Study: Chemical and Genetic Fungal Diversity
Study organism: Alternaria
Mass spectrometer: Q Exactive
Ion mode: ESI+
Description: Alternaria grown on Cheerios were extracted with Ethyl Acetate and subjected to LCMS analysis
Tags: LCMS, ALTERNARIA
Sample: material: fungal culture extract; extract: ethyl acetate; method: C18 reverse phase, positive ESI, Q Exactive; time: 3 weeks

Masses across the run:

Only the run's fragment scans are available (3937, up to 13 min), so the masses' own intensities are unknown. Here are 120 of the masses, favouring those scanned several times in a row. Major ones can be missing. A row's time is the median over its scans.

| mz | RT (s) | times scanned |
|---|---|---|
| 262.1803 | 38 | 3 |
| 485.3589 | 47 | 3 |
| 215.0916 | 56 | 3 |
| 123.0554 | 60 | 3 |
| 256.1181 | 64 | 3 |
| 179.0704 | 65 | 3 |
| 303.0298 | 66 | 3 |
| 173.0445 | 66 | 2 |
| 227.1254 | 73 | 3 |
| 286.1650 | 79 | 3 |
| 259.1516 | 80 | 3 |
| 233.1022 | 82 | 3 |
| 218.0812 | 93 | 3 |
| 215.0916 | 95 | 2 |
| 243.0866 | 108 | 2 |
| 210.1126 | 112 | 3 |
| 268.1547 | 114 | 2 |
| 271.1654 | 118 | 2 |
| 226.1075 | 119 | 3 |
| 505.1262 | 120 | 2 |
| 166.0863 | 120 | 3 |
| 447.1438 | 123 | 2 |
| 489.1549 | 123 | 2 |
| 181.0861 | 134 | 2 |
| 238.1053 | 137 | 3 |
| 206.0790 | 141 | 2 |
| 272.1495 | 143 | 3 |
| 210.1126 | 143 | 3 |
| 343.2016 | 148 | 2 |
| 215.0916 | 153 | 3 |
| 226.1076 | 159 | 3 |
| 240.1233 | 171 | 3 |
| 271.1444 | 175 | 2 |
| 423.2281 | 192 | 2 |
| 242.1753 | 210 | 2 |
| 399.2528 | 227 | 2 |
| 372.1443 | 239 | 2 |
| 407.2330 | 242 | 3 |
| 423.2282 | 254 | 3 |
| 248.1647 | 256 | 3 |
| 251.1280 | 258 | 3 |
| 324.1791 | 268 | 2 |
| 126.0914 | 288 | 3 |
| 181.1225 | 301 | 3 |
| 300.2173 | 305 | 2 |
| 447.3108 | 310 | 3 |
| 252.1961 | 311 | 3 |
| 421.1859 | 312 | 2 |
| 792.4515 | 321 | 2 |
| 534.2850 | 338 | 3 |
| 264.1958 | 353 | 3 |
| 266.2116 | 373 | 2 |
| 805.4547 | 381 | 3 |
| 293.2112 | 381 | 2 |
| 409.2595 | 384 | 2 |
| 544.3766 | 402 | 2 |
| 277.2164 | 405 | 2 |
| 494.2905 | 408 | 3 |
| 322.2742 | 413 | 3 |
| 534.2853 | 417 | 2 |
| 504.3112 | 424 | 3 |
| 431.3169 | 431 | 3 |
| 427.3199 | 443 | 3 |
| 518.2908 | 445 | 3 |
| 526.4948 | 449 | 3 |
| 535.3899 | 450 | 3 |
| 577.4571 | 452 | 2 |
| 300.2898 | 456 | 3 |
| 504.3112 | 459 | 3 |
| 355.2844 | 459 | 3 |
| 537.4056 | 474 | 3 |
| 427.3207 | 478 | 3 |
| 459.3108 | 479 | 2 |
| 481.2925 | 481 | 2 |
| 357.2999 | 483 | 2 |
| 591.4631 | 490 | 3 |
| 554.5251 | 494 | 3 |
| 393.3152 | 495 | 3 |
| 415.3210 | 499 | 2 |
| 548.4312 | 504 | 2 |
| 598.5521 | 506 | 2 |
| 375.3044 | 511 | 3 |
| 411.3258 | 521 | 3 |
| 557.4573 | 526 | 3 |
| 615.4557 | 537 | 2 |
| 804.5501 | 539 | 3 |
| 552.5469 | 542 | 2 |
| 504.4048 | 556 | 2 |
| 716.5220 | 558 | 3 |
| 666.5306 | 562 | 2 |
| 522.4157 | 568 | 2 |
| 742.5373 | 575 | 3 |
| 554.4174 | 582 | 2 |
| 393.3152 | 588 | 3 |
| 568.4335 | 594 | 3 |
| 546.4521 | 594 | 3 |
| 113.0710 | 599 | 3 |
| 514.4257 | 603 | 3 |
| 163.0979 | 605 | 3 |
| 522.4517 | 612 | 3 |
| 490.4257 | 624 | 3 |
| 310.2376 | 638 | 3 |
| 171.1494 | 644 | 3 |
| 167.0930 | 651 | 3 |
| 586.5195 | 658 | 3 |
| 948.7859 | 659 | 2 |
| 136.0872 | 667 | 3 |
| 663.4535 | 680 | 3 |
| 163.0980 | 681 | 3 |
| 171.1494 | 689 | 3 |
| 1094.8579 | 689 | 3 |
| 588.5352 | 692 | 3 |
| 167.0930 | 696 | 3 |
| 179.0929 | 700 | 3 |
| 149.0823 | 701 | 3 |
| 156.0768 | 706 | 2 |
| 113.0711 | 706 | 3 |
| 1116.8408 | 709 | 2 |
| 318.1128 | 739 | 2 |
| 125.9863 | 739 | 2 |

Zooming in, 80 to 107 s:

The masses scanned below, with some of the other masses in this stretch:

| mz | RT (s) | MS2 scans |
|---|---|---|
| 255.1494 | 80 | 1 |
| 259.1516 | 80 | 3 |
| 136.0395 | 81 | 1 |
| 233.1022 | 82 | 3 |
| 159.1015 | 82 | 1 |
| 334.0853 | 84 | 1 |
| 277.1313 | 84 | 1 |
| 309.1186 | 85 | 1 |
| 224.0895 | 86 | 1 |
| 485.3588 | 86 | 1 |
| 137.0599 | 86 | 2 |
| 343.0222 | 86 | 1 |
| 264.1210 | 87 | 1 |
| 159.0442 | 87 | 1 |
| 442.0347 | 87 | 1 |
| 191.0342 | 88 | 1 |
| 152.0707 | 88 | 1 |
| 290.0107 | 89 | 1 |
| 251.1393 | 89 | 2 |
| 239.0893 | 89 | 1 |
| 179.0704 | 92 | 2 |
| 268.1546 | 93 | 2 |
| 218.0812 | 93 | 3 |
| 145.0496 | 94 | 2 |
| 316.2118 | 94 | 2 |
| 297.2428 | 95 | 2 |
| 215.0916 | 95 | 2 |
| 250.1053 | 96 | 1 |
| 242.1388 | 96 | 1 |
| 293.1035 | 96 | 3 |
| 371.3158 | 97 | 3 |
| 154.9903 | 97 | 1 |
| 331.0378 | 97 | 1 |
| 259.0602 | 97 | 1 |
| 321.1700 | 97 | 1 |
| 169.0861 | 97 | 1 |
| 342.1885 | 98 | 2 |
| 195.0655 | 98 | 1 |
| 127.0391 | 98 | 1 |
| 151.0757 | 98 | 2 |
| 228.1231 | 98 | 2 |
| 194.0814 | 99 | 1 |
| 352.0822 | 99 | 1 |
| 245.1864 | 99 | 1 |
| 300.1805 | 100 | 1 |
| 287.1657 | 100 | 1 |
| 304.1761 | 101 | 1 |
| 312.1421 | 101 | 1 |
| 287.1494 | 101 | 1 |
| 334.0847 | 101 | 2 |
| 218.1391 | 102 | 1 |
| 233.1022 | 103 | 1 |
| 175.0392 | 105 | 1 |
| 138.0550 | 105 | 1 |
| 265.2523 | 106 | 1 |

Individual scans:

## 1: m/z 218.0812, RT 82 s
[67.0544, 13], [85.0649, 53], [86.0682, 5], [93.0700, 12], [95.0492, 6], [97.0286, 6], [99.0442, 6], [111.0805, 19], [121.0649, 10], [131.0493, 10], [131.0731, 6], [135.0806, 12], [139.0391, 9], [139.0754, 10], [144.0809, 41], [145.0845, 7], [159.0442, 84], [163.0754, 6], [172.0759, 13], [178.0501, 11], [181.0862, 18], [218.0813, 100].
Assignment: Best ion formula, uncertain: C12H12NO3+.
Peaks: 218.0813 precursor | 178.0501 C9H8NO3+ (C3H4 lost) | 172.0759 C11H10NO+ (CH2O2 lost) | 163.0754 C10H11O2+ (C2HNO lost) | 159.0442 C10H7O2+ (C2H5NO lost) | 144.0809 C10H10N+ (C2H2O3 lost) | 139.0391 C7H7O3+ (C5H5N lost) | 135.0806 C9H11O+ (C3HNO2 lost) | 131.0493 C9H7O+ (C3H5NO2 lost) | 121.0649 C8H9O+ (C4H3NO2 lost) | 99.0442 C5H7O2+ (C7H5NO lost) | 97.0286 C5H5O2+ (C7H7NO lost) | 95.0492 C6H7O+ (C6H5NO2 lost) | 93.0700 C7H9+ (C5H3NO3 lost) | 67.0544 C5H7+ (C7H5NO3 lost)

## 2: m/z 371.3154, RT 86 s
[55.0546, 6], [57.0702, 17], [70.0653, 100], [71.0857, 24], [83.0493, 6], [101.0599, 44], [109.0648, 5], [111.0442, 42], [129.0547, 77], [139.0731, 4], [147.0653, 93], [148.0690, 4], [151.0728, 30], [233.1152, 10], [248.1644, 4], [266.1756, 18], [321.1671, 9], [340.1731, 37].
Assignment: Small ions: 147.0653 C6H11O4+, 129.0547 C6H9O3+, 111.0442 C6H7O2+, 109.0648 C7H9O+, 101.0599 C5H9O2+, 83.0493 C5H7O+, 71.0857 C5H11+, 70.0653 C4H8N+, 57.0702 C4H9+, 55.0546 C4H7+.

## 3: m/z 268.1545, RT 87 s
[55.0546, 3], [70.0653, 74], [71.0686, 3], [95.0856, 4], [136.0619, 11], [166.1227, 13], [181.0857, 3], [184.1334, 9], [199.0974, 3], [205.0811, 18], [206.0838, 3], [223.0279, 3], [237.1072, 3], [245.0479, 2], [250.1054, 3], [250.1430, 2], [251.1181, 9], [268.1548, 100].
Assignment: Best ion formula, uncertain: C14H22NO4+.
Peaks: 268.1548 precursor | 184.1334 C10H18NO2+ (C4H4O2 lost) | 181.0857 C10H13O3+ (C4H9NO lost) | 166.1227 C10H16NO+ (C4H6O3 lost) | 95.0856 C7H11+ (C7H11NO4 lost) | 70.0653 C4H8N+ (C10H14O4 lost)

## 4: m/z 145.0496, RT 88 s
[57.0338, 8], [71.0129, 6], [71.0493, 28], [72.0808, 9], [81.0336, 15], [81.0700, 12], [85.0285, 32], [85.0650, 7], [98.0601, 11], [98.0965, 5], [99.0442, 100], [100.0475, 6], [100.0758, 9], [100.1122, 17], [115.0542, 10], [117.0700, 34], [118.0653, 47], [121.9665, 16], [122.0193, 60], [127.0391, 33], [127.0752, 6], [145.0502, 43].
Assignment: The ion is C6H9O4+.
Peaks: 145.0502 precursor | 127.0391 C6H7O3+ (H2O lost) | 99.0442 C5H7O2+ (CH2O2 lost) | 85.0285 C4H5O2+ (C2H4O2 lost) | 81.0336 C5H5O+ (CH2O2 + H2O lost) | 71.0493 C4H7O+ (C2H2O3 lost) | 71.0129 C3H3O2+ (C3H6O2 lost) | 57.0338 C3H5O+ (C3H4O3 lost)

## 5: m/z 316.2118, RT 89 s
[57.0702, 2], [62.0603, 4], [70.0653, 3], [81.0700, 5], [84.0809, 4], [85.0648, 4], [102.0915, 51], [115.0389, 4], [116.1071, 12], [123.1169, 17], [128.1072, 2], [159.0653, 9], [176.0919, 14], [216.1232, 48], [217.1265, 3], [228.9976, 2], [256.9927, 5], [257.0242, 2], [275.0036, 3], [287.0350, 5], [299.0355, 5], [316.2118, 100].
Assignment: Tentatively COC(=O)CCC(=O)OCCN1C(C)(C)CC(O)CC1(C)C (C16H29NO5, [M+H]+). Class: Fatty Acyls.
Peaks: 316.2118 precursor | 216.1232 C10H18NO4+ (C6H12O lost) | 176.0919 C7H14NO4+ (C9H16O lost) | 159.0653 C7H11O4+ (C9H19NO lost) | 123.1169 C9H15+ (C7H15NO5 lost) | 116.1071 C6H14NO+ | 115.0389 C5H7O3+ | 102.0915 C5H12NO+ | 85.0648 C5H9O+ | 84.0809 C5H10N+ | 81.0700 C6H9+ | 70.0653 C4H8N+ | 62.0603 C2H8NO+
Ranked candidates for C16H29NO5 [M+H]+: COC(=O)CCC(=O)OCCN1C(C)(C)CC(O)CC1(C)C (0.59) | C=C(CC(=O)OC)OOCCN1C(C)(C)CC(O)CC1(C)C (0.07) | COC(=O)CCC(=O)OCCN1C(C)(C)CCC(O)C1(C)C (0.05) | not listed (0.29)

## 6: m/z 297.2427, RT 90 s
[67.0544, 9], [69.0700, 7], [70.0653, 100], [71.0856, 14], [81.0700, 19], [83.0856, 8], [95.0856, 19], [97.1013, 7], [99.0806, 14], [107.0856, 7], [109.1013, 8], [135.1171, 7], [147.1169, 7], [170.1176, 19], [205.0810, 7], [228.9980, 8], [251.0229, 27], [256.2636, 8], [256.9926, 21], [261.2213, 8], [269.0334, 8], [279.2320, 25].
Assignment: Losses from the precursor: H2O to 279.2320. Small ions: 135.1171 C10H15+, 109.1013 C8H13+, 107.0856 C8H11+, 99.0806 C6H11O+, 97.1013 C7H13+, 95.0856 C7H11+, 83.0856 C6H11+, 81.0700 C6H9+, 71.0856 C5H11+, 70.0653 C4H8N+, 69.0700 C5H9+, 67.0544 C5H7+.

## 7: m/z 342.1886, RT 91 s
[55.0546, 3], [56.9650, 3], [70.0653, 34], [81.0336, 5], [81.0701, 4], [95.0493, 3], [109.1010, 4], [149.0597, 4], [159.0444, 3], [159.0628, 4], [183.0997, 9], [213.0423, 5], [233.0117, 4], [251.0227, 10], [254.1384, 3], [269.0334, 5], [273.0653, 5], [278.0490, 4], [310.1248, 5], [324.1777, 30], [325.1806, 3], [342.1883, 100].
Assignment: Losses from the precursor: H2O to 324.1777. Small ions: 109.1010 C8H13+, 95.0493 C6H7O+, 81.0701 C6H9+, 81.0336 C5H5O+, 70.0653 C4H8N+, 55.0546 C4H7+. Formula candidates: C21H28NOS+, score 0.47; C15H29NNaO6+, score 0.34.

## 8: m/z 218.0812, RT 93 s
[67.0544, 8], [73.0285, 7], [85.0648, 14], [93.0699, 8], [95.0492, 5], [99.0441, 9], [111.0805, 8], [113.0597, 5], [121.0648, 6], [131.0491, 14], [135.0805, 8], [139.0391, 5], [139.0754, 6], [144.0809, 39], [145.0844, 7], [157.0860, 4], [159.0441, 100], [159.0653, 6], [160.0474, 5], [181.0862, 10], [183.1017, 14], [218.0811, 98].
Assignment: Best ion formula, uncertain: C12H12NO3+.
Peaks: 218.0811 precursor | 159.0441 C10H7O2+ (C2H5NO lost) | 144.0809 C10H10N+ (C2H2O3 lost) | 139.0391 C7H7O3+ (C5H5N lost) | 135.0805 C9H11O+ (C3HNO2 lost) | 131.0491 C9H7O+ (C3H5NO2 lost) | 121.0648 C8H9O+ (C4H3NO2 lost) | 113.0597 C6H9O2+ (C6H3NO lost) | 99.0441 C5H7O2+ (C7H5NO lost) | 95.0492 C6H7O+ (C6H5NO2 lost) | 93.0699 C7H9+ (C5H3NO3 lost) | 73.0285 C3H5O2+ (C9H7NO lost) | 67.0544 C5H7+ (C7H5NO3 lost)

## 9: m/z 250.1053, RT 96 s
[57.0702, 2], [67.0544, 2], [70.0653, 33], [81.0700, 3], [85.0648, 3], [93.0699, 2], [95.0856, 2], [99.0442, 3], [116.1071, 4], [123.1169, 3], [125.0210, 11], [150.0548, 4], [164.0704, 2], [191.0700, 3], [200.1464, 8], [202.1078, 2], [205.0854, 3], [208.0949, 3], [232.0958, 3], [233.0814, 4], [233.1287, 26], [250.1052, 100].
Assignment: Likely formula C11H17NO4 ([M+Na]+, ion C11H17NNaO4+). This ion alone may not settle the call.
Peaks: 250.1052 precursor | 208.0949 C9H15NNaO3+ (C2H2O lost) | 202.1078 C9H16NO4+ (C2HNa lost) | 191.0700 C11H11O3+ | 164.0704 C9H10NO2+ | 150.0548 C8H8NO2+ | 125.0210 C4H6NaO3+ (C7H11NO lost) | 123.1169 C9H15+ (C2H2NNaO4 lost) | 116.1071 C6H14NO+ (C5H3NaO3 lost) | 99.0442 C5H7O2+ (C6H10NNaO2 lost) | 95.0856 C7H11+ (C4H6NNaO4 lost) | 93.0699 C7H9+ (C4H8NNaO4 lost) | 85.0648 C5H9O+ (C6H8NNaO3 lost) | 81.0700 C6H9+ (C5H8NNaO4 lost) | 70.0653 C4H8N+ (C7H9NaO4 lost) | 67.0544 C5H7+ (C6H10NNaO4 lost) | 57.0702 C4H9+ (C7H8NNaO4 lost)

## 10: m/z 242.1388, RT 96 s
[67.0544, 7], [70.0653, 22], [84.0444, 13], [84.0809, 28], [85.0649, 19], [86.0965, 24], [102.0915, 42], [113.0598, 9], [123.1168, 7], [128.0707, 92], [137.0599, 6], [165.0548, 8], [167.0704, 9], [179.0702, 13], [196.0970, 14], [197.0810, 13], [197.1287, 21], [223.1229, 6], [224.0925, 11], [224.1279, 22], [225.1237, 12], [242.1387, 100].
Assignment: The ion is C12H20NO4+.
Peaks: 242.1387 precursor | 224.1279 C12H18NO3+ (H2O lost) | 197.0810 C10H13O4+ (C2H7N lost) | 196.0970 C10H14NO3+ (C2H6O lost) | 179.0702 C10H11O3+ | 167.0704 C9H11O3+ (C3H9NO lost) | 165.0548 C9H9O3+ | 137.0599 C8H9O2+ (C4H11NO2 lost) | 128.0707 C6H10NO2+ (C6H10O2 lost) | 123.1168 C9H15+ (C3H5NO4 lost) | 113.0598 C6H9O2+ (C6H11NO2 lost) | 102.0915 C5H12NO+ (C7H8O3 lost) | 86.0965 C5H12N+ (C7H8O4 lost) | 85.0649 C5H9O+ (C7H11NO3 lost) | 84.0809 C5H10N+ (C7H10O4 lost) | 84.0444 C4H6NO+ (C8H14O3 lost) | 70.0653 C4H8N+ (C8H12O4 lost) | 67.0544 C5H7+ (C7H13NO4 lost)

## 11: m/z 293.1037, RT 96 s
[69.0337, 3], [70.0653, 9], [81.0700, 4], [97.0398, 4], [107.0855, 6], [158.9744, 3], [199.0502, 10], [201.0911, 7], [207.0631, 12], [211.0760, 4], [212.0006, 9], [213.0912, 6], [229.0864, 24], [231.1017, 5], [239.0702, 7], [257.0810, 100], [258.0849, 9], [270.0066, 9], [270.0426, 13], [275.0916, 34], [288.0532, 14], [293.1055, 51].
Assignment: Small ions: 107.0855 C8H11+, 70.0653 C4H8N+.

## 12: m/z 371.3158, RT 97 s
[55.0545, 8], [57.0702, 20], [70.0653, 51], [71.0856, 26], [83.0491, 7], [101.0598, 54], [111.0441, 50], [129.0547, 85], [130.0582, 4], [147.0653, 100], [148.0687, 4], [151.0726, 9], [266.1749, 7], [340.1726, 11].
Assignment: Small ions: 147.0653 C6H11O4+, 129.0547 C6H9O3+, 111.0441 C6H7O2+, 101.0598 C5H9O2+, 83.0491 C5H7O+, 71.0856 C5H11+, 70.0653 C4H8N+, 57.0702 C4H9+, 55.0545 C4H7+.

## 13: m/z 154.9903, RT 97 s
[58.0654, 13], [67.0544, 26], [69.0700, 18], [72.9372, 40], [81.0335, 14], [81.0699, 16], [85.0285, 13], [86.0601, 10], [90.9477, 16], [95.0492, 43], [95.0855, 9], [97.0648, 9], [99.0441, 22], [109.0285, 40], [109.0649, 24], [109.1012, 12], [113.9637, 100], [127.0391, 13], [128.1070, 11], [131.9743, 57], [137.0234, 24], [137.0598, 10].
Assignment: Likely iron adduct ion: FeC4H7N2O+. A better scan would help confirm this.

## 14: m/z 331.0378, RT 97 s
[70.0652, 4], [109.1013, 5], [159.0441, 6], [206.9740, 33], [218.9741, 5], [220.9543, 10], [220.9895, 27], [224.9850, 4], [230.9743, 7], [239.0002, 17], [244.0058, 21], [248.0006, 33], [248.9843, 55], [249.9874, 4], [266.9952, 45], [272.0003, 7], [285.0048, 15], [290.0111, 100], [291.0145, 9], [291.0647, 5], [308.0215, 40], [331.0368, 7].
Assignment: Reads as metal adduct ion.

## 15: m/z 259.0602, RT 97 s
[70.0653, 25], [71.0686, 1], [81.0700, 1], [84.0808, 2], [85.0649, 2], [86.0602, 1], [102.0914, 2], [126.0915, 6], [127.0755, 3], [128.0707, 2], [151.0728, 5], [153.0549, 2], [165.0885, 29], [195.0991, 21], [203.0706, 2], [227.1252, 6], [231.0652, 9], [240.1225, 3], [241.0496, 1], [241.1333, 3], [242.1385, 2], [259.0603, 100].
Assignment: Losses from the precursor: CO to 231.0652. Small ions: 153.0549 C8H9O3+, 128.0707 C6H10NO2+, 126.0915 C7H12NO+, 102.0914 C5H12NO+, 84.0808 C5H10N+, 70.0653 C4H8N+.

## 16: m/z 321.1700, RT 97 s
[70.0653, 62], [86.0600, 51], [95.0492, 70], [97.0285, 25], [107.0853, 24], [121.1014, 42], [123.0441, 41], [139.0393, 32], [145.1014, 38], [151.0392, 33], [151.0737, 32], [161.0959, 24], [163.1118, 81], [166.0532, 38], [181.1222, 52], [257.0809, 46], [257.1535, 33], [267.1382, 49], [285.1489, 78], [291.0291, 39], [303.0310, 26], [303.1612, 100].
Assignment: Losses from the precursor: 2 H2O to 285.1489, 3 H2O to 267.1382, CH2O2 + H2O to 257.1535. Small ions: 163.1118 C11H15O+, 145.1014 C11H13+, 139.0393 C7H7O3+, 123.0441 C7H7O2+, 121.1014 C9H13+, 107.0853 C8H11+, 97.0285 C5H5O2+, 95.0492 C6H7O+, 86.0600 C4H8NO+, 70.0653 C4H8N+.

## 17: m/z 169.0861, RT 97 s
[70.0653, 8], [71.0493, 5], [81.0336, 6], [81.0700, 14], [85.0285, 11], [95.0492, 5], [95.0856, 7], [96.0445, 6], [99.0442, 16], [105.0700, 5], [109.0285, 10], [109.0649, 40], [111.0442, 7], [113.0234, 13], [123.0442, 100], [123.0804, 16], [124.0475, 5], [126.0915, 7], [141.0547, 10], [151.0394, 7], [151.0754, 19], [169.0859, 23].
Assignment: Likely formula C9H12O3 ([M+H]+, ion C9H13O3+).
Peaks: 169.0859 precursor | 151.0754 C9H11O2+ (H2O lost) | 141.0547 C7H9O3+ (C2H4 lost) | 123.0804 C8H11O+ (CH2O2 lost) | 123.0442 C7H7O2+ (C2H6O lost) | 113.0234 C5H5O3+ (C4H8 lost) | 111.0442 C6H7O2+ (C3H6O lost) | 109.0649 C7H9O+ (C2H4O2 lost) | 109.0285 C6H5O2+ (C3H8O lost) | 105.0700 C8H9+ (CH2O2 + H2O lost) | 99.0442 C5H7O2+ (C4H6O lost) | 95.0856 C7H11+ (C2H2O3 lost) | 95.0492 C6H7O+ (C3H6O2 lost) | 85.0285 C4H5O2+ (C5H8O lost) | 81.0700 C6H9+ (C3H4O3 lost) | 81.0336 C5H5O+ (C4H8O2 lost) | 71.0493 C4H7O+ (C5H6O2 lost)

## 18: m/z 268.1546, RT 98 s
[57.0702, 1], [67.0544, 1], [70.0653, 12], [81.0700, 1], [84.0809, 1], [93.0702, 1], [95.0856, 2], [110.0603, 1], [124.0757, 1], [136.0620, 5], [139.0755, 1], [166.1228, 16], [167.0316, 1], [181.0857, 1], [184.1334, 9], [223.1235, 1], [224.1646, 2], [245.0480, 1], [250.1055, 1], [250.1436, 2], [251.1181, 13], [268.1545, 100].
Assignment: Best ion formula, uncertain: C14H22NO4+. This ion alone may not settle the call.
Peaks: 268.1545 precursor | 250.1436 C14H20NO3+ (H2O lost) | 224.1646 C13H22NO2+ (CO2 lost) | 184.1334 C10H18NO2+ (C4H4O2 lost) | 181.0857 C10H13O3+ (C4H9NO lost) | 166.1228 C10H16NO+ (C4H6O3 lost) | 139.0755 C8H11O2+ (C6H11NO2 lost) | 95.0856 C7H11+ (C7H11NO4 lost) | 93.0702 C7H9+ (C7H13NO4 lost) | 81.0700 C6H9+ (C8H13NO4 lost) | 67.0544 C5H7+ | 57.0702 C4H9+

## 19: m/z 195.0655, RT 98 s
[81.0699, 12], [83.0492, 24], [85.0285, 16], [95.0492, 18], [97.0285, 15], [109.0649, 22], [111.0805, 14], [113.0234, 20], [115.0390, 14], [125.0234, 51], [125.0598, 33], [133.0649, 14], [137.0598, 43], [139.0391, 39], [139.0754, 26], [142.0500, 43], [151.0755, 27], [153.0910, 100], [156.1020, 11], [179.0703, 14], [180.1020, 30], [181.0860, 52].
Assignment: Likely formula C10H10O4 ([M+H]+, ion C10H11O4+).
Peaks: 151.0755 C9H11O2+ (CO2 lost) | 139.0754 C8H11O2+ (C2O2 lost) | 139.0391 C7H7O3+ (C3H4O lost) | 137.0598 C8H9O2+ (C2H2O2 lost) | 133.0649 C9H9O+ (CH2O3 lost) | 125.0598 C7H9O2+ (C3H2O2 lost) | 125.0234 C6H5O3+ (C4H6O lost) | 115.0390 C5H7O3+ (C5H4O lost) | 113.0234 C5H5O3+ (C5H6O lost) | 111.0805 C7H11O+ (C3O3 lost) | 109.0649 C7H9O+ (C3H2O3 lost) | 97.0285 C5H5O2+ (C5H6O2 lost) | 95.0492 C6H7O+ (C4H4O3 lost) | 85.0285 C4H5O2+ (C6H6O2 lost) | 83.0492 C5H7O+ (C5H4O3 lost) | 81.0699 C6H9+ (C4H2O4 lost)

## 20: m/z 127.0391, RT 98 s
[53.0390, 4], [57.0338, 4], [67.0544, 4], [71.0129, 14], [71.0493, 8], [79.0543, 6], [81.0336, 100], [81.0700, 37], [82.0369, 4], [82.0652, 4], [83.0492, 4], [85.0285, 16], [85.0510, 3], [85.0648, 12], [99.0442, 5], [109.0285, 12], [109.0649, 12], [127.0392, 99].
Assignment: The ion is C6H7O3+.
Peaks: 127.0392 precursor | 109.0285 C6H5O2+ (H2O lost) | 99.0442 C5H7O2+ (CO lost) | 85.0285 C4H5O2+ (C2H2O lost) | 81.0336 C5H5O+ (CH2O2 lost) | 71.0493 C4H7O+ (C2O2 lost) | 71.0129 C3H3O2+ (C3H4O lost)

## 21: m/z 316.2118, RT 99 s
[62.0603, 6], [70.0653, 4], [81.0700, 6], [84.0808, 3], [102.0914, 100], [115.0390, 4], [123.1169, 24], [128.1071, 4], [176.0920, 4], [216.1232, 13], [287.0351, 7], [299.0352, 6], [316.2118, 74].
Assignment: [M+H]+ of C16H29NO5; a weak lead is COC(=O)CCC(=O)OCCN1C(C)(C)CC(O)CC1(C)C or something close to it.
Peaks: 316.2118 precursor | 216.1232 C10H18NO4+ (C6H12O lost) | 123.1169 C9H15+ (C7H15NO5 lost) | 102.0914 C5H12NO+ | 81.0700 C6H9+ | 70.0653 C4H8N+ | 62.0603 C2H8NO+
Ranked candidates for C16H29NO5 [M+H]+: COC(=O)CCC(=O)OCCN1C(C)(C)CC(O)CC1(C)C (0.16) | C=C(CC(=O)OC)OOCCN1C(C)(C)CC(O)CC1(C)C (0.06) | COC(=O)CCC(=O)OCCN1C(C)(C)CCC(O)C1(C)C (0.05) | COC(=O)CCC(=O)OC1CC(C)(C)N(CCO)C(C)(C)C1 (in silico) (0.03) | not listed (0.70)

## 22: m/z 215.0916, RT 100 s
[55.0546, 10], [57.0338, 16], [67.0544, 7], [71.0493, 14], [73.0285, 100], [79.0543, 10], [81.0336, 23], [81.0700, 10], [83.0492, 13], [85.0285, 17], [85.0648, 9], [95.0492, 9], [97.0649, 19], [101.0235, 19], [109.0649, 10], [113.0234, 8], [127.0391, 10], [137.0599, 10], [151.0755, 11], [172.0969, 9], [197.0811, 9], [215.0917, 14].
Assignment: The ion is C10H15O5+.
Peaks: 215.0917 precursor | 197.0811 C10H13O4+ (H2O lost) | 151.0755 C9H11O2+ (CH2O2 + H2O lost) | 137.0599 C8H9O2+ (C2H6O3 lost) | 127.0391 C6H7O3+ (C4H8O2 lost) | 113.0234 C5H5O3+ (C5H10O2 lost) | 109.0649 C7H9O+ (C3H6O4 lost) | 101.0235 C4H5O3+ (C6H10O2 lost) | 97.0649 C6H9O+ (C4H6O4 lost) | 95.0492 C6H7O+ (C4H8O4 lost) | 85.0648 C5H9O+ (C5H6O4 lost) | 85.0285 C4H5O2+ (C6H10O3 lost) | 83.0492 C5H7O+ (C5H8O4 lost) | 81.0700 C6H9+ (C4H6O5 lost) | 81.0336 C5H5O+ (C5H10O4 lost) | 79.0543 C6H7+ (C4H8O5 lost) | 73.0285 C3H5O2+ (C7H10O3 lost) | 71.0493 C4H7O+ (C6H8O4 lost) | 67.0544 C5H7+ (C5H8O5 lost) | 57.0338 C3H5O+ (C7H10O4 lost) | 55.0546 C4H7+ (C6H8O5 lost)
Ranked candidates for C10H14O5 [M+H]+: Decarestrictine Q, CC1CC2OC2C(=O)CC(O)CC(=O)O1 (0.06) | Botryolide A, CC1CC2OC2C2OC2C(O)CC(=O)O1 (0.05) | not listed (0.89)

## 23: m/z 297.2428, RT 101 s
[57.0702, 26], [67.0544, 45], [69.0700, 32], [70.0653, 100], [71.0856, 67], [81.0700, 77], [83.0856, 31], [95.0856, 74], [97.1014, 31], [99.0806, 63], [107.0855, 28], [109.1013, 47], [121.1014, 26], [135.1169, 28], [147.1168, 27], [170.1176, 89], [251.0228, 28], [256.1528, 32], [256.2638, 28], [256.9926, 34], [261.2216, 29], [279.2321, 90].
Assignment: Losses from the precursor: H2O to 279.2321, 2 H2O to 261.2216. Small ions: 135.1169 C10H15+, 121.1014 C9H13+, 109.1013 C8H13+, 107.0855 C8H11+, 99.0806 C6H11O+, 97.1014 C7H13+, 95.0856 C7H11+, 83.0856 C6H11+, 81.0700 C6H9+, 71.0856 C5H11+, 70.0653 C4H8N+, 69.0700 C5H9+, 67.0544 C5H7+, 57.0702 C4H9+.

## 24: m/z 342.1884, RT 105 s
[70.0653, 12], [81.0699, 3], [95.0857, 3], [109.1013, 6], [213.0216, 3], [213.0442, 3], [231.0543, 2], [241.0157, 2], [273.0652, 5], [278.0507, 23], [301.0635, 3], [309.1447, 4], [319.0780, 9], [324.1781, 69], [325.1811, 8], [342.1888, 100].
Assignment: Likely Tibalosin, CC(NCCCCc1ccccc1)C(O)c1ccc2c(c1)CCS2 (C21H27NOS, [M+H]+).
Peaks: 342.1888 precursor | 324.1781 C21H26NS+ (H2O lost) | 109.1013 C8H13+ | 95.0857 C7H11+ | 70.0653 C4H8N+
Ranked candidates for C21H27NOS [M+H]+: Tibalosin, CC(NCCCCc1ccccc1)C(O)c1ccc2c(c1)CCS2 (0.82) | not listed (0.18)

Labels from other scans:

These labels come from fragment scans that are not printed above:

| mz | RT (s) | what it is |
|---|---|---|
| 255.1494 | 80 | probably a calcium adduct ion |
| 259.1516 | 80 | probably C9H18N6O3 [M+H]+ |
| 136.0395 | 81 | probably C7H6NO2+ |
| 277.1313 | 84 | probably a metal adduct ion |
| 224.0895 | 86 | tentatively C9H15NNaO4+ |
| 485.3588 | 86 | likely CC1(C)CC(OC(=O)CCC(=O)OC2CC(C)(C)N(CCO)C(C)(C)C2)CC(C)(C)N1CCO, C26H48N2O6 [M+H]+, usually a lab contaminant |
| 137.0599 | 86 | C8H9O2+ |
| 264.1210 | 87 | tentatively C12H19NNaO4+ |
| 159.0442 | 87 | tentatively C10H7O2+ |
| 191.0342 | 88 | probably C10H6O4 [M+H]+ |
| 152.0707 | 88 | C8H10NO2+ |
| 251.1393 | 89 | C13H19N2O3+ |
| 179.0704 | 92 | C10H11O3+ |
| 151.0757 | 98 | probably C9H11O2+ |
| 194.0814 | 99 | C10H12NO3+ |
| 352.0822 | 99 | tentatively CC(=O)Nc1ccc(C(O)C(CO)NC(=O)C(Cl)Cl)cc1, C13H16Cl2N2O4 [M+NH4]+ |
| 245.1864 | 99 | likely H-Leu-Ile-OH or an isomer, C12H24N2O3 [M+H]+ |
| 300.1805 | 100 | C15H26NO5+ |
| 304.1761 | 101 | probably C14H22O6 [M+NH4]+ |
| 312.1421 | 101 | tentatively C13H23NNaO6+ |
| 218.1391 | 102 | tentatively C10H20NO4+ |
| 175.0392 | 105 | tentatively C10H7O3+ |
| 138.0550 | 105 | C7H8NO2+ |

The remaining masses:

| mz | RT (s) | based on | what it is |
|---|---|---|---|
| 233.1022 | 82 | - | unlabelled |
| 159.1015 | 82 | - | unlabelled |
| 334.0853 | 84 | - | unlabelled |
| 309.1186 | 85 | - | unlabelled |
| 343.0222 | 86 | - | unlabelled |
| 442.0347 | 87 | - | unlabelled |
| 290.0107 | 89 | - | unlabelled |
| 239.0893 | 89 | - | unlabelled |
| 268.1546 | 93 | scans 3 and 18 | tentatively C14H22NO4+ |
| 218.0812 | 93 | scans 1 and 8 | tentatively C12H12NO3+ |
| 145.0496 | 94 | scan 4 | C6H9O4+ |
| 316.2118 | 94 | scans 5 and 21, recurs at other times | tentatively COC(=O)CCC(=O)OCCN1C(C)(C)CC(O)CC1(C)C, C16H29NO5 [M+H]+, usually a lab contaminant (perhaps background, or a peak's tail) |
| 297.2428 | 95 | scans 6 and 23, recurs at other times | unlabelled (perhaps background, or a peak's tail) |
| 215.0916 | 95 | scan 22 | C10H15O5+ |
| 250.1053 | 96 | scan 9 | probably C11H17NO4 [M+Na]+ |
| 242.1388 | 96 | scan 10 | C12H20NO4+ |
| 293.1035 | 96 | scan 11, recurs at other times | unlabelled (perhaps background, or a peak's tail) |
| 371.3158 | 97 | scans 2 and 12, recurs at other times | unlabelled (perhaps background, or a peak's tail) |
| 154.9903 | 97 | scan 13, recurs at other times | probably an iron adduct ion (perhaps background, or a peak's tail) |
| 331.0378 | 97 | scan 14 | probably a metal adduct ion |
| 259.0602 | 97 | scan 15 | unlabelled |
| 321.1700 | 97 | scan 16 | unlabelled |
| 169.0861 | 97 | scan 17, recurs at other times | probably C9H12O3 [M+H]+ (perhaps background, or a peak's tail) |
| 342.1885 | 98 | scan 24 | likely Tibalosin, C21H27NOS [M+H]+ |
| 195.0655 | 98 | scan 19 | probably C10H10O4 [M+H]+ |
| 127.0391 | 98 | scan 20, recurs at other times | C6H7O3+ (perhaps background, or a peak's tail) |
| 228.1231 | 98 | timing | probably [M+H]+ of the molecule that gives 250.1053 (C11H17NO4) |
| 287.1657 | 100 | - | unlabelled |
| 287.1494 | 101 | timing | probably [M+H]+ of the molecule that gives 304.1761 (C14H22O6) |
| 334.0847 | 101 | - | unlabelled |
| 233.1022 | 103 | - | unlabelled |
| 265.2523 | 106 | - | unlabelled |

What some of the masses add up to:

- At 96 s, 2 masses probably come from one molecule, C11H17NO4: 250.1053 [M+Na]+ and 228.1231 [M+H]+.
- At 101 s, 2 masses probably come from one molecule, C14H22O6: 304.1761 [M+NH4]+ and 287.1494 [M+H]+.